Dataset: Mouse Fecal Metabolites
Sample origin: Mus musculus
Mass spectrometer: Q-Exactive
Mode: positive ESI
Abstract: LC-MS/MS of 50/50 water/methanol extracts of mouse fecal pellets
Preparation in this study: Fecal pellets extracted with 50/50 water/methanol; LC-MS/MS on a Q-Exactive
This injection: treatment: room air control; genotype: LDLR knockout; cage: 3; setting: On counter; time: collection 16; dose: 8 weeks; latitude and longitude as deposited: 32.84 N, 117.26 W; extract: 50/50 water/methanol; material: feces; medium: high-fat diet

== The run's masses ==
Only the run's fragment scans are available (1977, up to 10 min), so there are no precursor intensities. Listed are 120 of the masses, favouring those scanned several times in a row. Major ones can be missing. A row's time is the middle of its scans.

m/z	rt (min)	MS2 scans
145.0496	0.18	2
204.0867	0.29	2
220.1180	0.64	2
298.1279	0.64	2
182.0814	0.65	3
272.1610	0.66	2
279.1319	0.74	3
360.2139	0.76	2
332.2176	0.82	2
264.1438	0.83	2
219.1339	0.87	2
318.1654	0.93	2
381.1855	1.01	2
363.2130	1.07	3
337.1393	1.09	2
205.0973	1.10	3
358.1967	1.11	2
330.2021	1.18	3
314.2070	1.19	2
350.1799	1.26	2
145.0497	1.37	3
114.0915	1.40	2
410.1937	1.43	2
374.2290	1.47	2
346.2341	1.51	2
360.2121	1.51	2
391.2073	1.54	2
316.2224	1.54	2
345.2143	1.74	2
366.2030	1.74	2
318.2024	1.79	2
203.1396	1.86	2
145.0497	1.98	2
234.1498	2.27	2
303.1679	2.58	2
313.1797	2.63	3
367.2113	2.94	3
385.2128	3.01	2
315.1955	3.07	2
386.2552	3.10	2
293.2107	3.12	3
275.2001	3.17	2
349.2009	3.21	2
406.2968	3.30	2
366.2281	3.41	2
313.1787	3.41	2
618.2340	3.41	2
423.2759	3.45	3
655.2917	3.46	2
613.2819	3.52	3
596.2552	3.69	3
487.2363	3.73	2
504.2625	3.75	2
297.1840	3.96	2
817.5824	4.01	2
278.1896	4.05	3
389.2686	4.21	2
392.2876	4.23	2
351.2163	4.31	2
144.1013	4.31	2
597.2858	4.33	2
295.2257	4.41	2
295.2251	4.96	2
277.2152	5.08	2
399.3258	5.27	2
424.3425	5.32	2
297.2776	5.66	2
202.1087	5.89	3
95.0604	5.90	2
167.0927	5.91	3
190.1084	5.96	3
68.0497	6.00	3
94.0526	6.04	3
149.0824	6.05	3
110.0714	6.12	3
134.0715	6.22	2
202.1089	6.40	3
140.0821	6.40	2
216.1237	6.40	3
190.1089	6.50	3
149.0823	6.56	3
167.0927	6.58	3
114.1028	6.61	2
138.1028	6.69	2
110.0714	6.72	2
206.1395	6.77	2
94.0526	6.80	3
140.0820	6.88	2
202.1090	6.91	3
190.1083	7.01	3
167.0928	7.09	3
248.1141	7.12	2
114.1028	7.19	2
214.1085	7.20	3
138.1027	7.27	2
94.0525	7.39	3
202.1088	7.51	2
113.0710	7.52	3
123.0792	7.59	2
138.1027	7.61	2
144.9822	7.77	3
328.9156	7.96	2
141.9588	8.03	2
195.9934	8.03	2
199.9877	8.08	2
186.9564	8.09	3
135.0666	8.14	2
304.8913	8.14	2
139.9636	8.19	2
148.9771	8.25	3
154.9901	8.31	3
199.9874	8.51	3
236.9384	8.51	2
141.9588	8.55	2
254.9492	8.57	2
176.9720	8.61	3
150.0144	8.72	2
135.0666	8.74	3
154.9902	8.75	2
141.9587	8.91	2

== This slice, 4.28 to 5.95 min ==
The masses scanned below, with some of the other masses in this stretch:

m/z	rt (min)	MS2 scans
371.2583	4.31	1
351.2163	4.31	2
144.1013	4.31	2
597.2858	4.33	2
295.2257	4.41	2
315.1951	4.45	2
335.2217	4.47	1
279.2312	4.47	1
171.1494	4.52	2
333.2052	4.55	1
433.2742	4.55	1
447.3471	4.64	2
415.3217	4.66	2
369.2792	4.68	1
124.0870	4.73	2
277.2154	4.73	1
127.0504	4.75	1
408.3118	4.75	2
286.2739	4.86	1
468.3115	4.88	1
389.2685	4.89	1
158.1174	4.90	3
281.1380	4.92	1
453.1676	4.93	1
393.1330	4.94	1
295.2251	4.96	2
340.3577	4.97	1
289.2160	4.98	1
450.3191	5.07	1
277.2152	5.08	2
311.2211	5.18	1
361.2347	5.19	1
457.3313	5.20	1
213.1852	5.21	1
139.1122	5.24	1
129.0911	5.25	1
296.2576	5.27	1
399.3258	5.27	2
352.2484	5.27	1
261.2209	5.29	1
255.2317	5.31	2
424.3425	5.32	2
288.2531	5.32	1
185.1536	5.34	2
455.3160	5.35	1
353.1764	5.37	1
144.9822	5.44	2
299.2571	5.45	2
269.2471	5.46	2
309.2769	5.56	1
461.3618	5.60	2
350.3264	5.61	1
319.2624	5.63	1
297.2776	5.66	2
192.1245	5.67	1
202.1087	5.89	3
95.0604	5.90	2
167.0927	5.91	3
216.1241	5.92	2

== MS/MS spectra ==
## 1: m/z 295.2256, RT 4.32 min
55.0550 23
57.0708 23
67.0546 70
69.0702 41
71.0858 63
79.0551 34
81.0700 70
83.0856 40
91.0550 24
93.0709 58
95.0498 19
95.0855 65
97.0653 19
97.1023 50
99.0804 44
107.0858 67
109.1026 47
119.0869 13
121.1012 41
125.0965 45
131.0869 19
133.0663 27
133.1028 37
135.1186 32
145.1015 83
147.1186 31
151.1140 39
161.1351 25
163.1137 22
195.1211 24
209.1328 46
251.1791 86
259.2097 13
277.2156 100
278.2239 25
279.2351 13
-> Ion formula C18H31O3+; adduct and structure open.
Annotated peaks: 278.2239 C18H30O2+• | 277.2156 C18H29O2+ | 145.1015 C11H13+ | 125.0965 C8H13O+ | 121.1012 C9H13+ | 107.0858 C8H11+ | 99.0804 C6H11O+ | 97.1023 C7H13+ | 97.0653 C6H9O+ | 95.0855 C7H11+ | 95.0498 C6H7O+ | 93.0709 C7H9+ | 91.0550 C7H7+ | 83.0856 C6H11+ | 81.0700 C6H9+ | 79.0551 C6H7+ | 71.0858 C5H11+ | 69.0702 C5H9+ | 67.0546 C5H7+ | 57.0708 C4H9+ | 55.0550 C4H7+

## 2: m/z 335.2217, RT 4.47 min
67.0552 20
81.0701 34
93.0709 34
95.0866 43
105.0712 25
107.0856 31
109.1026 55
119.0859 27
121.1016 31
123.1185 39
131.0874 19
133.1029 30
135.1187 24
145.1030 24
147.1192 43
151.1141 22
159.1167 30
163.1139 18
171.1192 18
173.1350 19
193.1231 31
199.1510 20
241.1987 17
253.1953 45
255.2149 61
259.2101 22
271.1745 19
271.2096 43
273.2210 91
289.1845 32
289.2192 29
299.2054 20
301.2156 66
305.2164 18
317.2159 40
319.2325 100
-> Fragments with one fitting formula: 159.1167 C12H15+, 121.1016 C9H13+, 119.0859 C9H11+, 107.0856 C8H11+, 95.0866 C7H11+, 93.0709 C7H9+, 81.0701 C6H9+, 67.0552 C5H7+.

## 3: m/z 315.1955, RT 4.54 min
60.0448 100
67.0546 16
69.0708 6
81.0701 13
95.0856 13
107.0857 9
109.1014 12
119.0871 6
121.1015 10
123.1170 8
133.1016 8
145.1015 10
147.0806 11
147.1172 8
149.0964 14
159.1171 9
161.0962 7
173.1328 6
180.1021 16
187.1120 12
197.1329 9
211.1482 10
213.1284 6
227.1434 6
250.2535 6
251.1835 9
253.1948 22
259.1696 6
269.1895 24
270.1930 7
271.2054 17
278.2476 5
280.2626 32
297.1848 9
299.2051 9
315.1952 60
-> Tentative composition C18H28NaO3+.

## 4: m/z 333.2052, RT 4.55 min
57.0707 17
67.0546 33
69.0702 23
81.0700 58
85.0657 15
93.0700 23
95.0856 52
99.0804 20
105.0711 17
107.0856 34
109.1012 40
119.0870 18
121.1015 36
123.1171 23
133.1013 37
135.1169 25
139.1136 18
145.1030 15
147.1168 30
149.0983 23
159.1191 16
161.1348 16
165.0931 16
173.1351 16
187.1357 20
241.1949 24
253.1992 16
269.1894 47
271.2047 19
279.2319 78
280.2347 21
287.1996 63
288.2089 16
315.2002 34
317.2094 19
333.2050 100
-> Likely formula C20H28O4 ([M+H]+, ion C20H29O4+).
Annotated peaks: 333.2050 C20H29O4+ precursor | 288.2089 C19H28O2+• | 287.1996 C19H27O2+ | 271.2047 C19H27O+ | 269.1894 C19H25O+ | 241.1949 C18H25+ | 147.1168 C11H15+ | 135.1169 C10H15+ | 133.1013 C10H13+ | 123.1171 C9H15+ | 121.1015 C9H13+ | 109.1012 C8H13+ | 107.0856 C8H11+ | 105.0711 C8H9+ | 99.0804 C6H11O+ | 95.0856 C7H11+ | 93.0700 C7H9+ | 85.0657 C5H9O+ | 81.0700 C6H9+ | 69.0702 C5H9+ | 67.0546 C5H7+ | 57.0707 C4H9+

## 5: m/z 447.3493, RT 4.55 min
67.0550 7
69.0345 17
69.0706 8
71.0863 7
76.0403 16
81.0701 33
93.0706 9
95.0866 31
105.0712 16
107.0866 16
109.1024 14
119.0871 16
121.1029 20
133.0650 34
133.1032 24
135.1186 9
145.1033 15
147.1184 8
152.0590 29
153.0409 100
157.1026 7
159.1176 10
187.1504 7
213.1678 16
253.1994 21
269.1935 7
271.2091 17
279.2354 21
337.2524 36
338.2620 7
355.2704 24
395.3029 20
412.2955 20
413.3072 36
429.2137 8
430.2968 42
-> Tentative composition C28H47O4+. A better scan would help confirm this. Some main peaks are unassigned, so the spectrum may be mixed.

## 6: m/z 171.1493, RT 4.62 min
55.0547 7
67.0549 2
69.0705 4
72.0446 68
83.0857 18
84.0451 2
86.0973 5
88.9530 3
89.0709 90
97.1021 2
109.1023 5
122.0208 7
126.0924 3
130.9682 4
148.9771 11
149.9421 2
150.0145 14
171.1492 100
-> Tentatively 3-Cyclohexyl-1,1-dimethylurea, CN(C)C(=O)NC1CCCCC1 (C9H18N2O, [M+H]+).
Candidates for C9H18N2O [M+H]+, with the chance of each: 3-Cyclohexyl-1,1-dimethylurea, CN(C)C(=O)NC1CCCCC1, p=0.62 | other, p=0.38
Annotated peaks: 171.1492 C9H19N2O+ precursor | 109.1023 C8H13+ | 89.0709 C3H9N2O+ | 86.0973 C5H12N+ | 83.0857 C6H11+ | 72.0446 C3H6NO+ | 69.0705 C5H9+ | 55.0547 C4H7+

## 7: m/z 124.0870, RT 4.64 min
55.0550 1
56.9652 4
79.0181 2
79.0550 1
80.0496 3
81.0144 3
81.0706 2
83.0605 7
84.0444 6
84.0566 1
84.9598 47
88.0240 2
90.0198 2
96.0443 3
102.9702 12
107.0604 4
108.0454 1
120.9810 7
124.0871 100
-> Tentative composition C6H10N3+. This spectrum alone may not be enough to confirm it.

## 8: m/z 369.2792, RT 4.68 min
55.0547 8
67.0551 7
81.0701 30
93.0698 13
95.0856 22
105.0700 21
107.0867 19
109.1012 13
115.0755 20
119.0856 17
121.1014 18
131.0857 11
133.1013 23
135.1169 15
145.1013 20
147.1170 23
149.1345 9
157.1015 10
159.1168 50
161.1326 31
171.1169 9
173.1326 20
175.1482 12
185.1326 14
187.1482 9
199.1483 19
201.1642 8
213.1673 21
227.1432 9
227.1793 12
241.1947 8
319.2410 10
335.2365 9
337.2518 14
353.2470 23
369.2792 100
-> Ion formula C25H37O2+; adduct and structure open. Class: Steroids and steroid derivatives.
Annotated peaks: 369.2792 C25H37O2+ precursor | 353.2470 C24H33O2+ | 337.2518 C24H33O+ | 335.2365 C24H31O+ | 319.2410 C24H31+ | 241.1947 C18H25+ | 227.1793 C17H23+ | 227.1432 C16H19O+ | 201.1642 C15H21+ | 199.1483 C15H19+ | 187.1482 C14H19+ | 185.1326 C14H17+ | 175.1482 C13H19+ | 173.1326 C13H17+ | 171.1169 C13H15+ | 161.1326 C12H17+ | 159.1168 C12H15+ | 157.1015 C12H13+ | 147.1170 C11H15+ | 145.1013 C11H13+ | 135.1169 C10H15+ | 133.1013 C10H13+ | 131.0857 C10H11+ | 121.1014 C9H13+ | 119.0856 C9H11+ | 115.0755 C6H11O2+ | 109.1012 C8H13+ | 107.0867 C8H11+ | 105.0700 C8H9+ | 95.0856 C7H11+ | 93.0698 C7H9+ | 81.0701 C6H9+ | 67.0551 C5H7+ | 55.0547 C4H7+

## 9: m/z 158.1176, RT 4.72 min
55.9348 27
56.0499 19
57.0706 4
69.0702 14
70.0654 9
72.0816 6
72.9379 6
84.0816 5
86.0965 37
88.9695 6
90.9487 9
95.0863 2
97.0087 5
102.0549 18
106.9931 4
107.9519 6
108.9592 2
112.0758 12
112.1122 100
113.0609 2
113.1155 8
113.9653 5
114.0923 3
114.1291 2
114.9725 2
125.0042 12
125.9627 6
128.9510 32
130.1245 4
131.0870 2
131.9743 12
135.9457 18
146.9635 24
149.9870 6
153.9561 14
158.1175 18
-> Likely formula C8H15NO2 ([M+H]+, ion C8H16NO2+).
Annotated peaks: 158.1175 C8H16NO2+ precursor | 112.1122 C7H14N+ | 112.0758 C6H10NO+ | 102.0549 C4H8NO2+ | 86.0965 C5H12N+ | 84.0816 C5H10N+ | 72.0816 C4H10N+ | 70.0654 C4H8N+ | 69.0702 C5H9+ | 57.0706 C4H9+ | 56.0499 C3H6N+

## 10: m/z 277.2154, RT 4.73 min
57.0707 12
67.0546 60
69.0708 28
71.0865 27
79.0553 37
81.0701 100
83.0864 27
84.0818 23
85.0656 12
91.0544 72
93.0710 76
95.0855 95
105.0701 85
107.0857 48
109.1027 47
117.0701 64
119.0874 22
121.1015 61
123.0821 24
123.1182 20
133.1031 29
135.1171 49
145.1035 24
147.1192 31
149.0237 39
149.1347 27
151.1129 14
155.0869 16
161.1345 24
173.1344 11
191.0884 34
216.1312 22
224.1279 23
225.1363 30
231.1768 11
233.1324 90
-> Fragments with one fitting formula: 135.1171 C10H15+, 121.1015 C9H13+, 117.0701 C9H9+, 107.0857 C8H11+, 105.0701 C8H9+, 95.0855 C7H11+, 93.0710 C7H9+, 91.0544 C7H7+, 85.0656 C5H9O+, 84.0818 C5H10N+, 83.0864 C6H11+, 81.0701 C6H9+, 79.0553 C6H7+, 71.0865 C5H11+, 69.0708 C5H9+, 67.0546 C5H7+, 57.0707 C4H9+. Often a marker: 91.0544 (benzyl or tropylium), 84.0818 (lysine or pipecolate immonium); isomers are possible.

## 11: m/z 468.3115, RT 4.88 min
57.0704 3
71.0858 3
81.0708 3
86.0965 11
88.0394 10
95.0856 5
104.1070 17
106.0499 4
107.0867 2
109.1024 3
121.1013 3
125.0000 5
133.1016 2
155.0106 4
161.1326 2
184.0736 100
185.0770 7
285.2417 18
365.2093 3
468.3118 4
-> C22H46NO7P, [M+H]+: LPC 14:0 or an isomer (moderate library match). Branching and the place of the chain on the backbone are not determined. Class: lysophosphatidylcholine.
Annotated peaks: 468.3118 C22H47NO7P+ precursor | 285.2417 C17H33O3+ | 184.0736 C5H15NO4P+ | 125.0000 C2H6O4P+ | 104.1070 C5H14NO+ | 95.0856 C7H11+ | 86.0965 C5H12N+ | 81.0708 C6H9+ | 71.0858 C5H11+ | 57.0704 C4H9+

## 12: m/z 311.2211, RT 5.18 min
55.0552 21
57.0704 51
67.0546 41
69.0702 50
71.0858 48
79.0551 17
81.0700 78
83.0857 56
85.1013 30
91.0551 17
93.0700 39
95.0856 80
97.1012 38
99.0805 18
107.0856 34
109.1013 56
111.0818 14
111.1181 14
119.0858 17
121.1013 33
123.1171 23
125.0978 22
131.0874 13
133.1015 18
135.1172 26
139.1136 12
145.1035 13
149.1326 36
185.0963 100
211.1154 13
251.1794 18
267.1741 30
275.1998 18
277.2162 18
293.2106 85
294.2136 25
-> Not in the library, but it fragments like FA 18:2;O offset by +13.9793 = +O -H2. So [M+H]+ of C18H30O4. Likely change: CH2 oxidized to a carbonyl. Treat the relationship as a lead only.
Annotated peaks: 293.2106 C18H29O3+ | 275.1998 C18H27O2+ | 149.1326 C11H17+ | 135.1172 C10H15+ | 133.1015 C10H13+ | 123.1171 C9H15+ | 121.1013 C9H13+ | 119.0858 C9H11+ | 109.1013 C8H13+ | 107.0856 C8H11+ | 99.0805 C6H11O+ | 97.1012 C7H13+ | 95.0856 C7H11+ | 93.0700 C7H9+ | 91.0551 C7H7+ | 85.1013 C6H13+ | 83.0857 C6H11+ | 81.0700 C6H9+ | 79.0551 C6H7+ | 71.0858 C5H11+ | 69.0702 C5H9+ | 67.0546 C5H7+ | 57.0704 C4H9+ | 55.0552 C4H7+

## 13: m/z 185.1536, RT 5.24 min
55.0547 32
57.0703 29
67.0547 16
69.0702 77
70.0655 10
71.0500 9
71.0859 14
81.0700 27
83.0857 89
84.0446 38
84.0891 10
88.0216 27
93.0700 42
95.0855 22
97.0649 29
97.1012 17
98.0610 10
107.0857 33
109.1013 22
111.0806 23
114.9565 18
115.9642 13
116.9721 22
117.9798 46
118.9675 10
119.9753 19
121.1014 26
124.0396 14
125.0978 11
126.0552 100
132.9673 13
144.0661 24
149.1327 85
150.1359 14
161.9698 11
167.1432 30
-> Losses from the precursor: H2O to 167.1432, 2 H2O to 149.1327. Fragments with one fitting formula: 109.1013 C8H13+, 97.1012 C7H13+, 95.0855 C7H11+, 83.0857 C6H11+, 81.0700 C6H9+, 71.0859 C5H11+, 71.0500 C4H7O+, 69.0702 C5H9+, 67.0547 C5H7+, 57.0703 C4H9+, 55.0547 C4H7+.

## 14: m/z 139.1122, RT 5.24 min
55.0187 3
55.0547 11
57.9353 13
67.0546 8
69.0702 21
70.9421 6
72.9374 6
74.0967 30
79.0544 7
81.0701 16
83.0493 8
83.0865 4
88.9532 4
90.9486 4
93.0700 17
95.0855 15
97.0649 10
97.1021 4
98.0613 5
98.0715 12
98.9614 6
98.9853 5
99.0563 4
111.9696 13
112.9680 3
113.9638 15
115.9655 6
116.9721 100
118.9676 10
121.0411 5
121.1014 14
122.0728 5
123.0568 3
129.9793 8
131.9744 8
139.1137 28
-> Tentative composition C9H15O+. A better scan would help confirm this. Some main peaks are unassigned, so the spectrum may be mixed.

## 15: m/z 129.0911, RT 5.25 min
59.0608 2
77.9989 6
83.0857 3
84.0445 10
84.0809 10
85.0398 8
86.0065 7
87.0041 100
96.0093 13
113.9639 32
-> Fragments with one fitting formula: 85.0398 C3H5N2O+, 84.0809 C5H10N+, 84.0445 C4H6NO+.

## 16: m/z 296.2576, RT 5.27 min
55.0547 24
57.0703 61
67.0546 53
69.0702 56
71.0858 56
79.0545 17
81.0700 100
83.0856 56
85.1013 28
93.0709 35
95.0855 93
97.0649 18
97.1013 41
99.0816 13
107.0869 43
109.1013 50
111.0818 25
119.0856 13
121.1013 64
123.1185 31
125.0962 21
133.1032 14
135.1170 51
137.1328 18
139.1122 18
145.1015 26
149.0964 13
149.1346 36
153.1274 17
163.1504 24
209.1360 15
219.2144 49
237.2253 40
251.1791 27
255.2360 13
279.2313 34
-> Ion formula C18H34NO2+; adduct and structure open.
Annotated peaks: 279.2313 C18H31O2+ | 153.1274 C10H17O+ | 149.0964 C10H13O+ | 145.1015 C11H13+ | 139.1122 C9H15O+ | 137.1328 C10H17+ | 135.1170 C10H15+ | 125.0962 C8H13O+ | 121.1013 C9H13+ | 119.0856 C9H11+ | 109.1013 C8H13+ | 99.0816 C6H11O+ | 97.1013 C7H13+ | 97.0649 C6H9O+ | 95.0855 C7H11+ | 93.0709 C7H9+ | 85.1013 C6H13+ | 83.0856 C6H11+ | 81.0700 C6H9+ | 79.0545 C6H7+ | 71.0858 C5H11+ | 69.0702 C5H9+ | 67.0546 C5H7+ | 57.0703 C4H9+ | 55.0547 C4H7+

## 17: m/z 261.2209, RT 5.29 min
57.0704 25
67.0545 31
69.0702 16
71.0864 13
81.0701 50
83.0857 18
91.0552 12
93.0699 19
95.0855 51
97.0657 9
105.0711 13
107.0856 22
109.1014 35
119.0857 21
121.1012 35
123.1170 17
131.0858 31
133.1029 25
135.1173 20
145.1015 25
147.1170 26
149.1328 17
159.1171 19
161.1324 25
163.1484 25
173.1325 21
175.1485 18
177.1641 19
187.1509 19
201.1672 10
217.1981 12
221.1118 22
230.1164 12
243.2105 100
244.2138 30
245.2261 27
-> [M+H-H2O]+ of FA 18:3, C18H30O2; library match, given at the level the spectrum supports. Compound class: fatty acid.
Annotated peaks: 243.2105 C18H27+ | 177.1641 C13H21+ | 175.1485 C13H19+ | 173.1325 C13H17+ | 163.1484 C12H19+ | 161.1324 C12H17+ | 159.1171 C12H15+ | 149.1328 C11H17+ | 147.1170 C11H15+ | 145.1015 C11H13+ | 135.1173 C10H15+ | 131.0858 C10H11+ | 123.1170 C9H15+ | 121.1012 C9H13+ | 119.0857 C9H11+ | 109.1014 C8H13+ | 107.0856 C8H11+ | 105.0711 C8H9+ | 97.0657 C6H9O+ | 95.0855 C7H11+ | 93.0699 C7H9+ | 91.0552 C7H7+ | 83.0857 C6H11+ | 81.0701 C6H9+ | 71.0864 C5H11+ | 69.0702 C5H9+ | 67.0545 C5H7+ | 57.0704 C4H9+

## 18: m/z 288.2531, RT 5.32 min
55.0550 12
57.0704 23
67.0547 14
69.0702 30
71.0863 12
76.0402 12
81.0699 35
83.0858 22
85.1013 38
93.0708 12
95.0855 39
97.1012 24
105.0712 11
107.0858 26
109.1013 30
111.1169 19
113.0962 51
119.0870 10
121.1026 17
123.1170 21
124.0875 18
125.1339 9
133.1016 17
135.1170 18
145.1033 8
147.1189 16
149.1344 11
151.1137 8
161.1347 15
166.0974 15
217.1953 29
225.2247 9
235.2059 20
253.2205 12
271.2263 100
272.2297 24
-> Ion formula C16H34NO3+; adduct and structure open. Class: Fatty Acyls.
Annotated peaks: 271.2263 C16H31O3+ | 235.2059 C16H27O+ | 217.1953 C16H25+ | 135.1170 C10H15+ | 133.1016 C10H13+ | 123.1170 C9H15+ | 113.0962 C7H13O+ | 111.1169 C8H15+ | 109.1013 C8H13+ | 107.0858 C8H11+ | 97.1012 C7H13+ | 95.0855 C7H11+ | 93.0708 C7H9+ | 85.1013 C6H13+ | 83.0858 C6H11+ | 81.0699 C6H9+ | 71.0863 C5H11+ | 69.0702 C5H9+ | 67.0547 C5H7+ | 57.0704 C4H9+ | 55.0550 C4H7+

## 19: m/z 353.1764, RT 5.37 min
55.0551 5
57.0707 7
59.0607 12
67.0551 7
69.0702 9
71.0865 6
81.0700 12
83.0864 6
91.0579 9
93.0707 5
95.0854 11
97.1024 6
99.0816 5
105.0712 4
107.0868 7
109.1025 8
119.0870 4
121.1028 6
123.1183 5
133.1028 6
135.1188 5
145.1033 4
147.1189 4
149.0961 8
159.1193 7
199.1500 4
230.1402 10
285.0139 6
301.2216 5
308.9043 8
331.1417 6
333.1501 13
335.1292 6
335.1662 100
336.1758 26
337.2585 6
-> Level 4: C20H22FN4O+.
Annotated peaks: 336.1758 C20H21FN4+• | 335.1662 C20H20FN4+ | 230.1402 C14H18N2O+• | 149.0961 C10H13O+ | 147.1189 C8H16FO+ | 145.1033 C8H14FO+ | 133.1028 C7H14FO+ | 121.1028 C6H14FO+ | 119.0870 C6H12FO+ | 107.0868 C5H12FO+ | 99.0816 C6H11O+ | 95.0854 C7H11+ | 83.0864 C6H11+ | 81.0700 C6H9+ | 71.0865 C5H11+ | 69.0702 C5H9+ | 67.0551 C5H7+ | 59.0607 C2H7N2+ | 57.0707 C4H9+ | 55.0551 C4H7+

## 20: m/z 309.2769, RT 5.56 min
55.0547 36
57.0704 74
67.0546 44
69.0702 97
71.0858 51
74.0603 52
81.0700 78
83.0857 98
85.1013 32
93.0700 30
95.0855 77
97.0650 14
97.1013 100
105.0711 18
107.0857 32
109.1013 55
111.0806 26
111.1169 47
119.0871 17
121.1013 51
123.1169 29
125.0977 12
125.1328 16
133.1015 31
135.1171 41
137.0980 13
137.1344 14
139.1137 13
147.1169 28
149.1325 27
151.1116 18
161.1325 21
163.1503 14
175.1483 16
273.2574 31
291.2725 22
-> Ion formula C20H37O2+; adduct and structure open. Class: Fatty Acyls.
Annotated peaks: 273.2574 C20H33+ | 161.1325 C12H17+ | 151.1116 C10H15O+ | 149.1325 C11H17+ | 147.1169 C11H15+ | 135.1171 C10H15+ | 133.1015 C10H13+ | 125.1328 C9H17+ | 123.1169 C9H15+ | 121.1013 C9H13+ | 111.1169 C8H15+ | 111.0806 C7H11O+ | 109.1013 C8H13+ | 107.0857 C8H11+ | 97.1013 C7H13+ | 97.0650 C6H9O+ | 95.0855 C7H11+ | 93.0700 C7H9+ | 85.1013 C6H13+ | 83.0857 C6H11+ | 81.0700 C6H9+ | 71.0858 C5H11+ | 69.0702 C5H9+ | 67.0546 C5H7+ | 57.0704 C4H9+ | 55.0547 C4H7+

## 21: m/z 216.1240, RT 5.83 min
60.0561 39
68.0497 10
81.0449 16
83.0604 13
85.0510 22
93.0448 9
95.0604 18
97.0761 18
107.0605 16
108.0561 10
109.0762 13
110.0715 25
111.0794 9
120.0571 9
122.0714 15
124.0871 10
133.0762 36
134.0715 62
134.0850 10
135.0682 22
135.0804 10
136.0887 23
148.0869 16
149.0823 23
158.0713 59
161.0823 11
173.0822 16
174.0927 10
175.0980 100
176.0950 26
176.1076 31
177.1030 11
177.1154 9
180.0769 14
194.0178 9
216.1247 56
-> Ion formula C11H14N5+; adduct and structure open.
Annotated peaks: 216.1247 C11H14N5+ precursor | 175.0980 C9H11N4+ | 173.0822 C9H9N4+ | 161.0823 C8H9N4+ | 158.0713 C9H8N3+ | 149.0823 C7H9N4+ | 148.0869 C8H10N3+ | 134.0715 C7H8N3+ | 133.0762 C8H9N2+ | 124.0871 C6H10N3+ | 122.0714 C6H8N3+ | 110.0715 C5H8N3+ | 109.0762 C6H9N2+ | 108.0561 C5H6N3+ | 107.0605 C6H7N2+ | 97.0761 C5H9N2+ | 95.0604 C5H7N2+ | 93.0448 C5H5N2+ | 83.0604 C4H7N2+ | 81.0449 C4H5N2+ | 68.0497 C4H6N+

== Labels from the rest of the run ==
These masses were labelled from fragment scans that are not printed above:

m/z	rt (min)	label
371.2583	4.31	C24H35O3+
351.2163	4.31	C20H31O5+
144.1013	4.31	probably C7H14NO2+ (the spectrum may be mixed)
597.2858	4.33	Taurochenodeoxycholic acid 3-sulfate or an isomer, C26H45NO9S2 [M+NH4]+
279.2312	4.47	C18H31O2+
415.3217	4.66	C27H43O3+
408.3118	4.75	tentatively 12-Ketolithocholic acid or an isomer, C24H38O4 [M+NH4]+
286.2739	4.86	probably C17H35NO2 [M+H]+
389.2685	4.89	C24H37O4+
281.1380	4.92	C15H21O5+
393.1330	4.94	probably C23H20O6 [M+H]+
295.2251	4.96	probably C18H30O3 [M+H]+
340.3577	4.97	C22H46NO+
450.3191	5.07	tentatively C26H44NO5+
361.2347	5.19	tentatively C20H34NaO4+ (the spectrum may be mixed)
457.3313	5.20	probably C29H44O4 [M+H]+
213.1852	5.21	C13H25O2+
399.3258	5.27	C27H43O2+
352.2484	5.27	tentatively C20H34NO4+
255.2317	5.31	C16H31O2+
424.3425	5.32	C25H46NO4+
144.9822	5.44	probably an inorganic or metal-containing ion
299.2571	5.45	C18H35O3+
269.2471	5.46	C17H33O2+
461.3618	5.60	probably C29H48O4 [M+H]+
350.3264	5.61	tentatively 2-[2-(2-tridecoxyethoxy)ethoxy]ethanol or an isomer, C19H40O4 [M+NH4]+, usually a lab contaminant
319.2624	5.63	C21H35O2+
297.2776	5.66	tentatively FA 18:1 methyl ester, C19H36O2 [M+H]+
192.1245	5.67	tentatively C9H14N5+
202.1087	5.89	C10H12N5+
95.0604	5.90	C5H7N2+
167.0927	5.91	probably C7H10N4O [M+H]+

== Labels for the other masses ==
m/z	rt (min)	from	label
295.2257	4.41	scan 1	C18H31O3+
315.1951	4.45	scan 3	tentatively C18H28NaO3+
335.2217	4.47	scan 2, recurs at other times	unassigned (perhaps background, or a peak's tail)
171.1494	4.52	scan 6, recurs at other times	tentatively 3-Cyclohexyl-1,1-dimethylurea, C9H18N2O [M+H]+ (perhaps background, or a peak's tail)
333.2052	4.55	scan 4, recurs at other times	probably C20H28O4 [M+H]+ (perhaps background, or a peak's tail)
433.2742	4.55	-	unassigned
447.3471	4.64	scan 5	tentatively C28H47O4+ (the spectrum may be mixed)
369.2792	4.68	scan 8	C25H37O2+
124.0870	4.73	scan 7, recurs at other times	tentatively C6H10N3+ (perhaps background, or a peak's tail)
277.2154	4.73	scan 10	unassigned
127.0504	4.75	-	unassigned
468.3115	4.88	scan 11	tentatively LPC 14:0 or an isomer, C22H46NO7P [M+H]+
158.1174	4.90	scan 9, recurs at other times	probably C8H15NO2 [M+H]+ (perhaps background, or a peak's tail)
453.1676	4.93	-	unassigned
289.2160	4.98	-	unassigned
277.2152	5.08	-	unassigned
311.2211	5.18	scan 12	probably C18H30O4 [M+H]+
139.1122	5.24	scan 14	tentatively C9H15O+ (the spectrum may be mixed)
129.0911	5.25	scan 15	unassigned
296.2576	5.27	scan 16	C18H34NO2+
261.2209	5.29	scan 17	putatively FA 18:3, C18H30O2 [M+H-H2O]+
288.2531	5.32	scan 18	C16H34NO3+
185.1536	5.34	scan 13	unassigned
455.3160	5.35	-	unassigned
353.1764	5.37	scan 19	C20H22FN4O+
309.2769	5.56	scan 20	C20H37O2+
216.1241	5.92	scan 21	C11H14N5+